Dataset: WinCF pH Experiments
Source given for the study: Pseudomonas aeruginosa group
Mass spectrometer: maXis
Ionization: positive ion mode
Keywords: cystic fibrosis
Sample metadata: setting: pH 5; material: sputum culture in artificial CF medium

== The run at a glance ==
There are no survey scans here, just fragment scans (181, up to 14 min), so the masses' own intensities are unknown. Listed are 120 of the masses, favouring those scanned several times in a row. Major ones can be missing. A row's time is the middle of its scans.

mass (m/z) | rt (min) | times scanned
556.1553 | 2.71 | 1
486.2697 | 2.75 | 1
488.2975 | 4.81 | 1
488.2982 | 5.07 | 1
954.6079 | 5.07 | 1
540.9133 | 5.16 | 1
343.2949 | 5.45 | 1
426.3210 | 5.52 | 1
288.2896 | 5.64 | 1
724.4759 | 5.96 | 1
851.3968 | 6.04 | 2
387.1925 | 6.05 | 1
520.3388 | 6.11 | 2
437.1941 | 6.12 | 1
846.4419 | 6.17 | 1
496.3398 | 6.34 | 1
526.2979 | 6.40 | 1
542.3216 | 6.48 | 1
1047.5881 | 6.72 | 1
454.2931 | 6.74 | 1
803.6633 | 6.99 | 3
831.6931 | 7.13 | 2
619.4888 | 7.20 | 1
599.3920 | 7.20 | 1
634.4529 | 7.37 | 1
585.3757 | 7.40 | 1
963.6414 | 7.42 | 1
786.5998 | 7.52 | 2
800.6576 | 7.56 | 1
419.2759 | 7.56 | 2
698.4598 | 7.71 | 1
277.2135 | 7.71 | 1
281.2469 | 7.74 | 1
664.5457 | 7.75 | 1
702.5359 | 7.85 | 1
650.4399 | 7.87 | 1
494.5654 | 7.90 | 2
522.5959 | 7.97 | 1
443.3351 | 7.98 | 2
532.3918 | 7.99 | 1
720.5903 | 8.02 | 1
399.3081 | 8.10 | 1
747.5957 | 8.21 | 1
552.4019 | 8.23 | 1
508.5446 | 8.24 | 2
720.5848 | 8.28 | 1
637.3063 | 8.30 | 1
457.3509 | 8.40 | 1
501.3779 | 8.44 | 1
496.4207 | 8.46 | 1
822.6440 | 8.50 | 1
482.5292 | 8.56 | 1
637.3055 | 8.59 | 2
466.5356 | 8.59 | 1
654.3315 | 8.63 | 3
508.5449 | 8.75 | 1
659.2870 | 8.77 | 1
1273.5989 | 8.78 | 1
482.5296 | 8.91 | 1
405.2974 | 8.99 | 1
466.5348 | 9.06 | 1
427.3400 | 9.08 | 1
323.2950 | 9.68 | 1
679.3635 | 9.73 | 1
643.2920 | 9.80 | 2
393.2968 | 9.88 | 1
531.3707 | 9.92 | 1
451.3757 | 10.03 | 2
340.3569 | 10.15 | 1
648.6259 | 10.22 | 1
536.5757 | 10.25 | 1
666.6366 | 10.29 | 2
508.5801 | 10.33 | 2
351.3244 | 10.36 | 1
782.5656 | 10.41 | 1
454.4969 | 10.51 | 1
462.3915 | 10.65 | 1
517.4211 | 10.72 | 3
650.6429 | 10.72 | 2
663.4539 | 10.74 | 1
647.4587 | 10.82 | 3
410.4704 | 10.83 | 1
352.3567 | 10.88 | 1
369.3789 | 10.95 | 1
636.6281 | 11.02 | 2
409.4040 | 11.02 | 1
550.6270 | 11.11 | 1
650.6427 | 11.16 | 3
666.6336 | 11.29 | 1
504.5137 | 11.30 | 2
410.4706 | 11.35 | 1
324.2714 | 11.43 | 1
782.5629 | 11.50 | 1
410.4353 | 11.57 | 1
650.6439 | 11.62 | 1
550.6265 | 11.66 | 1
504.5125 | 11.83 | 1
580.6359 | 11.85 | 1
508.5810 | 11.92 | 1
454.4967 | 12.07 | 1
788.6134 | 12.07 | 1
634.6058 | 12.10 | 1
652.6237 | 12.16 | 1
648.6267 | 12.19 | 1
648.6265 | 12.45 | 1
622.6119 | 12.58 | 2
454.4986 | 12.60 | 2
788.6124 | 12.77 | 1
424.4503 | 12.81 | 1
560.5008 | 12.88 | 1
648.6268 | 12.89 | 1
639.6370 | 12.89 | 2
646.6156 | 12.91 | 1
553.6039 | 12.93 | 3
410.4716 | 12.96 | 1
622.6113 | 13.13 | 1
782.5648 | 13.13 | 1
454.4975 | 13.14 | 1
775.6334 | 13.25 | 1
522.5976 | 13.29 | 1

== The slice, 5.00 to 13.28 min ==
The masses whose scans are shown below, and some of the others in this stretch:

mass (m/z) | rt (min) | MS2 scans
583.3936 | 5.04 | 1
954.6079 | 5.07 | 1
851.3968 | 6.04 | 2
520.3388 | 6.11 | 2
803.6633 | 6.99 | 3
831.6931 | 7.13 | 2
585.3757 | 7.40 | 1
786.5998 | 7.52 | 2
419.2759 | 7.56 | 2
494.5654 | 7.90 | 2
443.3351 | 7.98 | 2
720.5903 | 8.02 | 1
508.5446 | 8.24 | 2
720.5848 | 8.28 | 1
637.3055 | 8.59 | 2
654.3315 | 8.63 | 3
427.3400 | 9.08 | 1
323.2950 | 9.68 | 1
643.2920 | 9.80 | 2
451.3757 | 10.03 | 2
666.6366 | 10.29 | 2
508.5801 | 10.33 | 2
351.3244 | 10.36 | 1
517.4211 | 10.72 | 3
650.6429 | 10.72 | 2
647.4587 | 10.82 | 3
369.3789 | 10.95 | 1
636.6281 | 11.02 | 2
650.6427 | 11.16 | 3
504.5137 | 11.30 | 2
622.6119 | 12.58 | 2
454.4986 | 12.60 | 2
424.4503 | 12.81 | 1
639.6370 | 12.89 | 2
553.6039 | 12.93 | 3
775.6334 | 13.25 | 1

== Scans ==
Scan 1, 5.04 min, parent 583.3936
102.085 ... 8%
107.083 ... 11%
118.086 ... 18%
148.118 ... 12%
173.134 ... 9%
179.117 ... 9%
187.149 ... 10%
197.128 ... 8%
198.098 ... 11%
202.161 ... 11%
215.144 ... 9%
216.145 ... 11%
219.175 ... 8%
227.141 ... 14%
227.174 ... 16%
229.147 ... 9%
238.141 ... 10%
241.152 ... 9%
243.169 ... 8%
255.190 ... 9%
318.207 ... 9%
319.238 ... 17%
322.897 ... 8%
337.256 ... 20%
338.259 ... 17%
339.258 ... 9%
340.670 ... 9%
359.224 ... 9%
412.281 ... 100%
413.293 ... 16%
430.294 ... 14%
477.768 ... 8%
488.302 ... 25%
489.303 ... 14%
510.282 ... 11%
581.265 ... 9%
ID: By mass alone: 118.086 C5H12NO2+.

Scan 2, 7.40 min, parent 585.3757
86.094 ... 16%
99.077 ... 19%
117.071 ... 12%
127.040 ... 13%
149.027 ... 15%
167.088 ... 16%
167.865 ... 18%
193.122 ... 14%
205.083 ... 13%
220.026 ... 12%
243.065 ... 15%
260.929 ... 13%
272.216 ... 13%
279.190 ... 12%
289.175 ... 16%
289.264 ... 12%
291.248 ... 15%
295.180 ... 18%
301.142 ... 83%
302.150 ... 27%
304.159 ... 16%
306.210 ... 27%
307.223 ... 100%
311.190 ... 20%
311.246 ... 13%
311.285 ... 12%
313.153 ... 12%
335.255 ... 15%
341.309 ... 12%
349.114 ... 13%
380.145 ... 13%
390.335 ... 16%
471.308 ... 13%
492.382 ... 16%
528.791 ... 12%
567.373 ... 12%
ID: By mass alone: 127.040 C6H7O3+.

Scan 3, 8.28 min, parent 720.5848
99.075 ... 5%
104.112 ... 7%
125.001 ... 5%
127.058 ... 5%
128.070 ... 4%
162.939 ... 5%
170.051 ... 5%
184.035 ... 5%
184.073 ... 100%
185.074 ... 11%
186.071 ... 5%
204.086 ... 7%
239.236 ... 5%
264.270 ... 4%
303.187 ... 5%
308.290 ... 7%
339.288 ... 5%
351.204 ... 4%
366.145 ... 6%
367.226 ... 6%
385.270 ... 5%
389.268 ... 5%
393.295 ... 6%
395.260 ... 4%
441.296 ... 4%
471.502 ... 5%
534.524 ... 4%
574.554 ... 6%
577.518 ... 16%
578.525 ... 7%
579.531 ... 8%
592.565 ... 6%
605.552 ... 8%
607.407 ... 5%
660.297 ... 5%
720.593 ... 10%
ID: Tentatively the lipid PC O-32:0 (C40H82NO7P, [M+H]+). This scan alone may not settle the call. (p = 0.63).
Fragment ions:
720.593 C40H83NO7P+ (precursor)
605.552 C39H73O4+
592.565 C38H74NO3+
579.531 C37H71O4+
577.518 C37H69O4+
574.554 C38H72NO2+
534.524 C35H68NO2+
441.296 C21H46O7P+
389.268 C24H37O4+
385.270 C18H42O6P+
339.288 C21H39O3+
239.236 C16H31O+
184.073 C5H15NO4P+
128.070 C6H10NO2+

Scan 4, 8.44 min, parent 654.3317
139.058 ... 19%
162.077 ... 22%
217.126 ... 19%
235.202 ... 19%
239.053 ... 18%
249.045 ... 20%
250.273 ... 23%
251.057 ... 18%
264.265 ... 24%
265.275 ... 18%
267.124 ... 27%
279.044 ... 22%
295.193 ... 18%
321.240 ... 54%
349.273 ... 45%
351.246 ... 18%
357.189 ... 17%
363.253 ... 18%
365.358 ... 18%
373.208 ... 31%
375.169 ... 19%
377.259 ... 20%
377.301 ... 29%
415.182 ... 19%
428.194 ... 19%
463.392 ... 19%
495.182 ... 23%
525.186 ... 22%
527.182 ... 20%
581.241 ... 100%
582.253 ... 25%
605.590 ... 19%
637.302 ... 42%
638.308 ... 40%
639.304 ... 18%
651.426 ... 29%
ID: Best ion formula, uncertain: C33H54NO8P2+. The call may need more than this one scan. (p = 0.53).
Fragment ions:
639.304 C32H51NO8P2+•
638.308 C33H52O8P2+•
637.302 C33H51O8P2+ (loss of NH3)
582.253 C29H44O8P2+•
581.241 C29H43O8P2+ (loss of C4H11N)
527.182 C24H35NO8P2+•
428.194 C17H36NO7P2+
375.169 C14H33O7P2+
363.253 C22H35O4+
349.273 C22H37O3+
321.240 C20H33O3+
267.124 C14H19O5+
251.057 C15H9NO3+•

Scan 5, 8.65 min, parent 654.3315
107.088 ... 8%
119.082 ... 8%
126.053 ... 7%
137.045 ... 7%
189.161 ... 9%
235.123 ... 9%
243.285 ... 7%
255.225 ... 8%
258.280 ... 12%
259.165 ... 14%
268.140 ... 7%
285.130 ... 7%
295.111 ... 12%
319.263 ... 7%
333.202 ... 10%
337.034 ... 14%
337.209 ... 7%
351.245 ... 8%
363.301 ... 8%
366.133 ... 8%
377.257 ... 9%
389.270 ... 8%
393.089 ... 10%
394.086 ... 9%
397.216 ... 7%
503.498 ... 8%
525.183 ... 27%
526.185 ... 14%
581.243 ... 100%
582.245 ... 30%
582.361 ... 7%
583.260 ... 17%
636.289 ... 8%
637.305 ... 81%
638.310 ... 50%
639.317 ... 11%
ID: Best ion formula, uncertain: C33H54NO8P2+. The call may need more than this one scan. (p = 0.55).
Fragment ions:
638.310 C33H52O8P2+•
637.305 C33H51O8P2+ (loss of NH3)
581.243 C29H43O8P2+ (loss of C4H11N)
526.185 C25H36O8P2+•
393.089 C18H21NO5P2+•
389.270 C24H37O4+
363.301 C20H44O3P+
319.263 C21H35O2+
295.111 C22H15O+
258.280 C16H36NO+
137.045 C4H9O5+
Candidates for C33H50O8P2 [M+NH4]+, with the chance of each:
0.25 CC(C)(C)c1ccc(OP2(=O)OCC3(CO2)COP(=O)(Oc2ccc(C(C)(C)C)cc2C(C)(C)C)OC3)c(C(C)(C)C)c1
0.75 none of these

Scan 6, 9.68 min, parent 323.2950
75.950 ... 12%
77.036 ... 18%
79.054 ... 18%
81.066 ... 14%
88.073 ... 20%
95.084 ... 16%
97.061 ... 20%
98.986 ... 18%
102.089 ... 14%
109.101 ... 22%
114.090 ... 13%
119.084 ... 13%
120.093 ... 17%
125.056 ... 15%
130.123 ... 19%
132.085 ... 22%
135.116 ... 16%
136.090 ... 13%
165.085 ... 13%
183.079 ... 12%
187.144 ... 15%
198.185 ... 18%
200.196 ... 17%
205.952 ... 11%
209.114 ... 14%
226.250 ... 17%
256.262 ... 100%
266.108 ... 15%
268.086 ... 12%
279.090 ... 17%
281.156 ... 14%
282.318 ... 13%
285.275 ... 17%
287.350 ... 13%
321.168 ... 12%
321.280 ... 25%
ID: By mass alone: 109.101 C8H13+, 79.054 C6H7+.

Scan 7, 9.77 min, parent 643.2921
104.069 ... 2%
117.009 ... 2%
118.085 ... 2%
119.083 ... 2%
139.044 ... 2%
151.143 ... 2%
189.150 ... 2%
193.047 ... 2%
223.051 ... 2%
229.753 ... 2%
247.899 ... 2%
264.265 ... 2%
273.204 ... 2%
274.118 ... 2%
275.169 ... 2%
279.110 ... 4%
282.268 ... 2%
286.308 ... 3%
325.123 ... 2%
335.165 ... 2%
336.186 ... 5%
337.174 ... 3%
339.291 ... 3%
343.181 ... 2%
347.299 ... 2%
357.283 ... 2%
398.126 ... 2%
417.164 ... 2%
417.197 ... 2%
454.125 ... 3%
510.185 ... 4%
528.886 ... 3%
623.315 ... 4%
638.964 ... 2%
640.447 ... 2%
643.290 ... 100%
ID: The ion is C33H50NaO7P2+. This ion alone may not settle the call.

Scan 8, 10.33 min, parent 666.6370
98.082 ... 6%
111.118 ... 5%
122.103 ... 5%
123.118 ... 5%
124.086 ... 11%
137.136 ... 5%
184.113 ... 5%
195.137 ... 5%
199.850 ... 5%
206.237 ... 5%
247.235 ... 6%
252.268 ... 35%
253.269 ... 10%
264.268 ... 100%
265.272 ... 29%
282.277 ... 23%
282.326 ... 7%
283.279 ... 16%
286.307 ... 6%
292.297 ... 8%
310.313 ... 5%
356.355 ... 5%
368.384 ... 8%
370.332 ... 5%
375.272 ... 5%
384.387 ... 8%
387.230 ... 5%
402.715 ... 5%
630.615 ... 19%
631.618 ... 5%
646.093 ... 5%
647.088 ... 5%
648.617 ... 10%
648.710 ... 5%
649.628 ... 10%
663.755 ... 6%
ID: C42H84NO4+; most likely C42H83NO4 as [M+H]+. No structure assigned. (p = 0.95). Likely class: Sphingolipids.
Fragment ions:
630.615 C42H80NO2+ (loss of 2 H2O)
370.332 C22H44NO3+
282.277 C18H36NO+
264.268 C18H34N+
252.268 C17H34N+
195.137 C12H19O2+
111.118 C8H15+

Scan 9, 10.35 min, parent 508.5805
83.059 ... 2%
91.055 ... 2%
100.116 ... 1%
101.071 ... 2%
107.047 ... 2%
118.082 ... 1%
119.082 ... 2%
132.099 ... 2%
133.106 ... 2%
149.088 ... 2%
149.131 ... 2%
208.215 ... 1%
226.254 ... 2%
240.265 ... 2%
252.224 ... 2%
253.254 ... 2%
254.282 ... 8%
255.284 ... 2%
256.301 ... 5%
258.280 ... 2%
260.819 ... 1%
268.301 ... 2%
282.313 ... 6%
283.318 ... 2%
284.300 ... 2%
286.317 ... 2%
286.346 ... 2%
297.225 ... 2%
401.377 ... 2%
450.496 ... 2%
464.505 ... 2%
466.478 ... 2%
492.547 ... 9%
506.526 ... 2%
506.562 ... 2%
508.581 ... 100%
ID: Best ion formula, uncertain: C35H74N+.

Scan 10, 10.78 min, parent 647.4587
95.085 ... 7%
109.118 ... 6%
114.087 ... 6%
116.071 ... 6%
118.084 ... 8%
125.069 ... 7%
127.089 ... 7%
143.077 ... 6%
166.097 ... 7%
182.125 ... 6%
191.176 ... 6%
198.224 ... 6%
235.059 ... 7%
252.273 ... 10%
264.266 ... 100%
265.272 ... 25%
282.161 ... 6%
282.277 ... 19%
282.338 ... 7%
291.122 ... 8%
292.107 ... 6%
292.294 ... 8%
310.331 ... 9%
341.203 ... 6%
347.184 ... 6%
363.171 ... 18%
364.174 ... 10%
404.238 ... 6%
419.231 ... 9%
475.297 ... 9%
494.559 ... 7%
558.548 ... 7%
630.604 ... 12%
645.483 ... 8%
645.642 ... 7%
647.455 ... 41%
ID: Best ion formula, uncertain: C42H64O3P+. The call may need more than this one scan. Much of the strong signal is not assigned to this ion.

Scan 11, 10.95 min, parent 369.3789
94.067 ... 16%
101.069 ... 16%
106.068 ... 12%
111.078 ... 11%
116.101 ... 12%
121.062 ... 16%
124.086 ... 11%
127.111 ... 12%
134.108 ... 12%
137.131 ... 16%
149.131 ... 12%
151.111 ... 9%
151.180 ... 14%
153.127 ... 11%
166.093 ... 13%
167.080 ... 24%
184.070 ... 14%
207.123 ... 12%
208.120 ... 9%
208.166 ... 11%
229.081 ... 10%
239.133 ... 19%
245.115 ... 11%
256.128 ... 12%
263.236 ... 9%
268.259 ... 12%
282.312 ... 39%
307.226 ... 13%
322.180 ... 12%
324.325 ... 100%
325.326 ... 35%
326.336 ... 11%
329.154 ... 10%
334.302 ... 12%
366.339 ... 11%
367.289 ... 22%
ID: By mass alone: 124.086 C6H10N3+.

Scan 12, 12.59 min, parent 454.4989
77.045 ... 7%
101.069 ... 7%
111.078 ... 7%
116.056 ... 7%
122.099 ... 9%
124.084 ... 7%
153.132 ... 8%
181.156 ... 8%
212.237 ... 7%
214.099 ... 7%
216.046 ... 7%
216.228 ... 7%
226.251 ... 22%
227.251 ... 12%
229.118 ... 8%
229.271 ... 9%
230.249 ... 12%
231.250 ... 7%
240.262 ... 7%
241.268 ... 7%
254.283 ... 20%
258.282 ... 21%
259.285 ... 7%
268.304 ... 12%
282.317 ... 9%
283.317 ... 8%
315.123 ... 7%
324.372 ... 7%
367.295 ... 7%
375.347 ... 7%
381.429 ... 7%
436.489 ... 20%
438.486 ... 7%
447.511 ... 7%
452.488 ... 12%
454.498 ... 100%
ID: Best ion formula, uncertain: C30H64NO+.

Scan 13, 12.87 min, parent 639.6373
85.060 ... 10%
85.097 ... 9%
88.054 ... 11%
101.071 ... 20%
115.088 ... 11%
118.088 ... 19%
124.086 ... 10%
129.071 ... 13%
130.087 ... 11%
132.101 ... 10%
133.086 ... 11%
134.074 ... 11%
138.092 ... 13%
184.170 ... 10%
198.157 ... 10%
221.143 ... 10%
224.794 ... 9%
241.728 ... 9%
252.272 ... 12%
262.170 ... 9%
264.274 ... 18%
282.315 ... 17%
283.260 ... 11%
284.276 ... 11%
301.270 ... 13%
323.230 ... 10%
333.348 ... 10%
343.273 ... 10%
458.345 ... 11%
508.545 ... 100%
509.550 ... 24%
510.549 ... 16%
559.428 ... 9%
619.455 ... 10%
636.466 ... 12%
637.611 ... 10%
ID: Best ion formula, uncertain: C40H83N2O3+. This ion alone may not settle the call.

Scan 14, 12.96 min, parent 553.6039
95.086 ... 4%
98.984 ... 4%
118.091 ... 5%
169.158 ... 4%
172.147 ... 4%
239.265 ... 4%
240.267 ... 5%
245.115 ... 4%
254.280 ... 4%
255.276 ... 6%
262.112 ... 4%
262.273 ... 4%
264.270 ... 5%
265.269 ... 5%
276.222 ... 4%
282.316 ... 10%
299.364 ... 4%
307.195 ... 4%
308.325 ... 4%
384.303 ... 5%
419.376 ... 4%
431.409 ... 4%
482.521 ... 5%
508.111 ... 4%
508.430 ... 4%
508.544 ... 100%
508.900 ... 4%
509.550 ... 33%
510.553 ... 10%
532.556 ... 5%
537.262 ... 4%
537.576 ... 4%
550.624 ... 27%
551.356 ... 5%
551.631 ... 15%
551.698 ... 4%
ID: Formula candidates: C36H77N2O+ 0.11. Losses from the precursor: C2H7N to 508.544.

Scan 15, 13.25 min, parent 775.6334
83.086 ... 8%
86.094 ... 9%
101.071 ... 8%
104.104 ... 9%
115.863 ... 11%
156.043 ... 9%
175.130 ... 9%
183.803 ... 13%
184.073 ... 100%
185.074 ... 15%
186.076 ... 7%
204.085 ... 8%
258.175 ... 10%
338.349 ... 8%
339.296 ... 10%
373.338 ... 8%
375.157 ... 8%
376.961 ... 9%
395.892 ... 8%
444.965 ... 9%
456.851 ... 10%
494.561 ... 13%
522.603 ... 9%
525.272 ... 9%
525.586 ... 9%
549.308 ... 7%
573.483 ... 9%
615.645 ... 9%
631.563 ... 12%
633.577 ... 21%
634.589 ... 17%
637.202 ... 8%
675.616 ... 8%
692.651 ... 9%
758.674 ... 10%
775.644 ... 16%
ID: Best ion formula, uncertain: C43H88N2O7P+.
Fragment ions:
634.589 C37H81NO4P+
184.073 C5H15NO4P+
101.071 C4H9N2O+
83.086 C6H11+

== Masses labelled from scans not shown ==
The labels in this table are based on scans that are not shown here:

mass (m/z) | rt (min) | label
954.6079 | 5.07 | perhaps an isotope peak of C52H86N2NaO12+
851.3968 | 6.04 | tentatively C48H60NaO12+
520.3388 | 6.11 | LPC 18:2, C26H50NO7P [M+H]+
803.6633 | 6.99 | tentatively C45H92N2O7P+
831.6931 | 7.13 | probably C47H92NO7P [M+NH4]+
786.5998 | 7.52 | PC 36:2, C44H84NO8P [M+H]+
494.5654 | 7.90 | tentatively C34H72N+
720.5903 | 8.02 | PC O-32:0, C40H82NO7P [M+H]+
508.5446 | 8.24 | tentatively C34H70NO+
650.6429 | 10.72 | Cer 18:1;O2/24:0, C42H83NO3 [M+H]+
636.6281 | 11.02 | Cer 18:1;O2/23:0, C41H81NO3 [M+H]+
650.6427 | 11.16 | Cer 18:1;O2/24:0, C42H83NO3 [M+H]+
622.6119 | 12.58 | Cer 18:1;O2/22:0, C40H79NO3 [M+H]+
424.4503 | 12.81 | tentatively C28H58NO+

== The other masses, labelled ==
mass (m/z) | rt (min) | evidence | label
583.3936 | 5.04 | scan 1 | unassigned
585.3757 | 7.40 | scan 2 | unassigned
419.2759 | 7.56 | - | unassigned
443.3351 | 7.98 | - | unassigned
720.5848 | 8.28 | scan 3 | tentatively PC O-32:0, C40H82NO7P [M+H]+
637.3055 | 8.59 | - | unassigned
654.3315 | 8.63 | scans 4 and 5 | tentatively C33H54NO8P2+
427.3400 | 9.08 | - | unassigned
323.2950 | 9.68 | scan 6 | unassigned
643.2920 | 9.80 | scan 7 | probably C33H50NaO7P2+
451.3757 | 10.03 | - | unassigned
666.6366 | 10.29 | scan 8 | probably C42H83NO4 [M+H]+
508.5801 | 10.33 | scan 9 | tentatively C35H74N+
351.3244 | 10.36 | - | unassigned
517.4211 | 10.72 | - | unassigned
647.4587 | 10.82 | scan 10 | tentatively C42H64O3P+ (the spectrum may be mixed)
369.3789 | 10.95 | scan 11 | unassigned
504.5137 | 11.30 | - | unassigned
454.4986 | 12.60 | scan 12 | tentatively C30H64NO+
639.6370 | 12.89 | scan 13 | tentatively C40H83N2O3+
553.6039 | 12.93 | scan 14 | unassigned
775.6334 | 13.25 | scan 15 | tentatively C43H88N2O7P+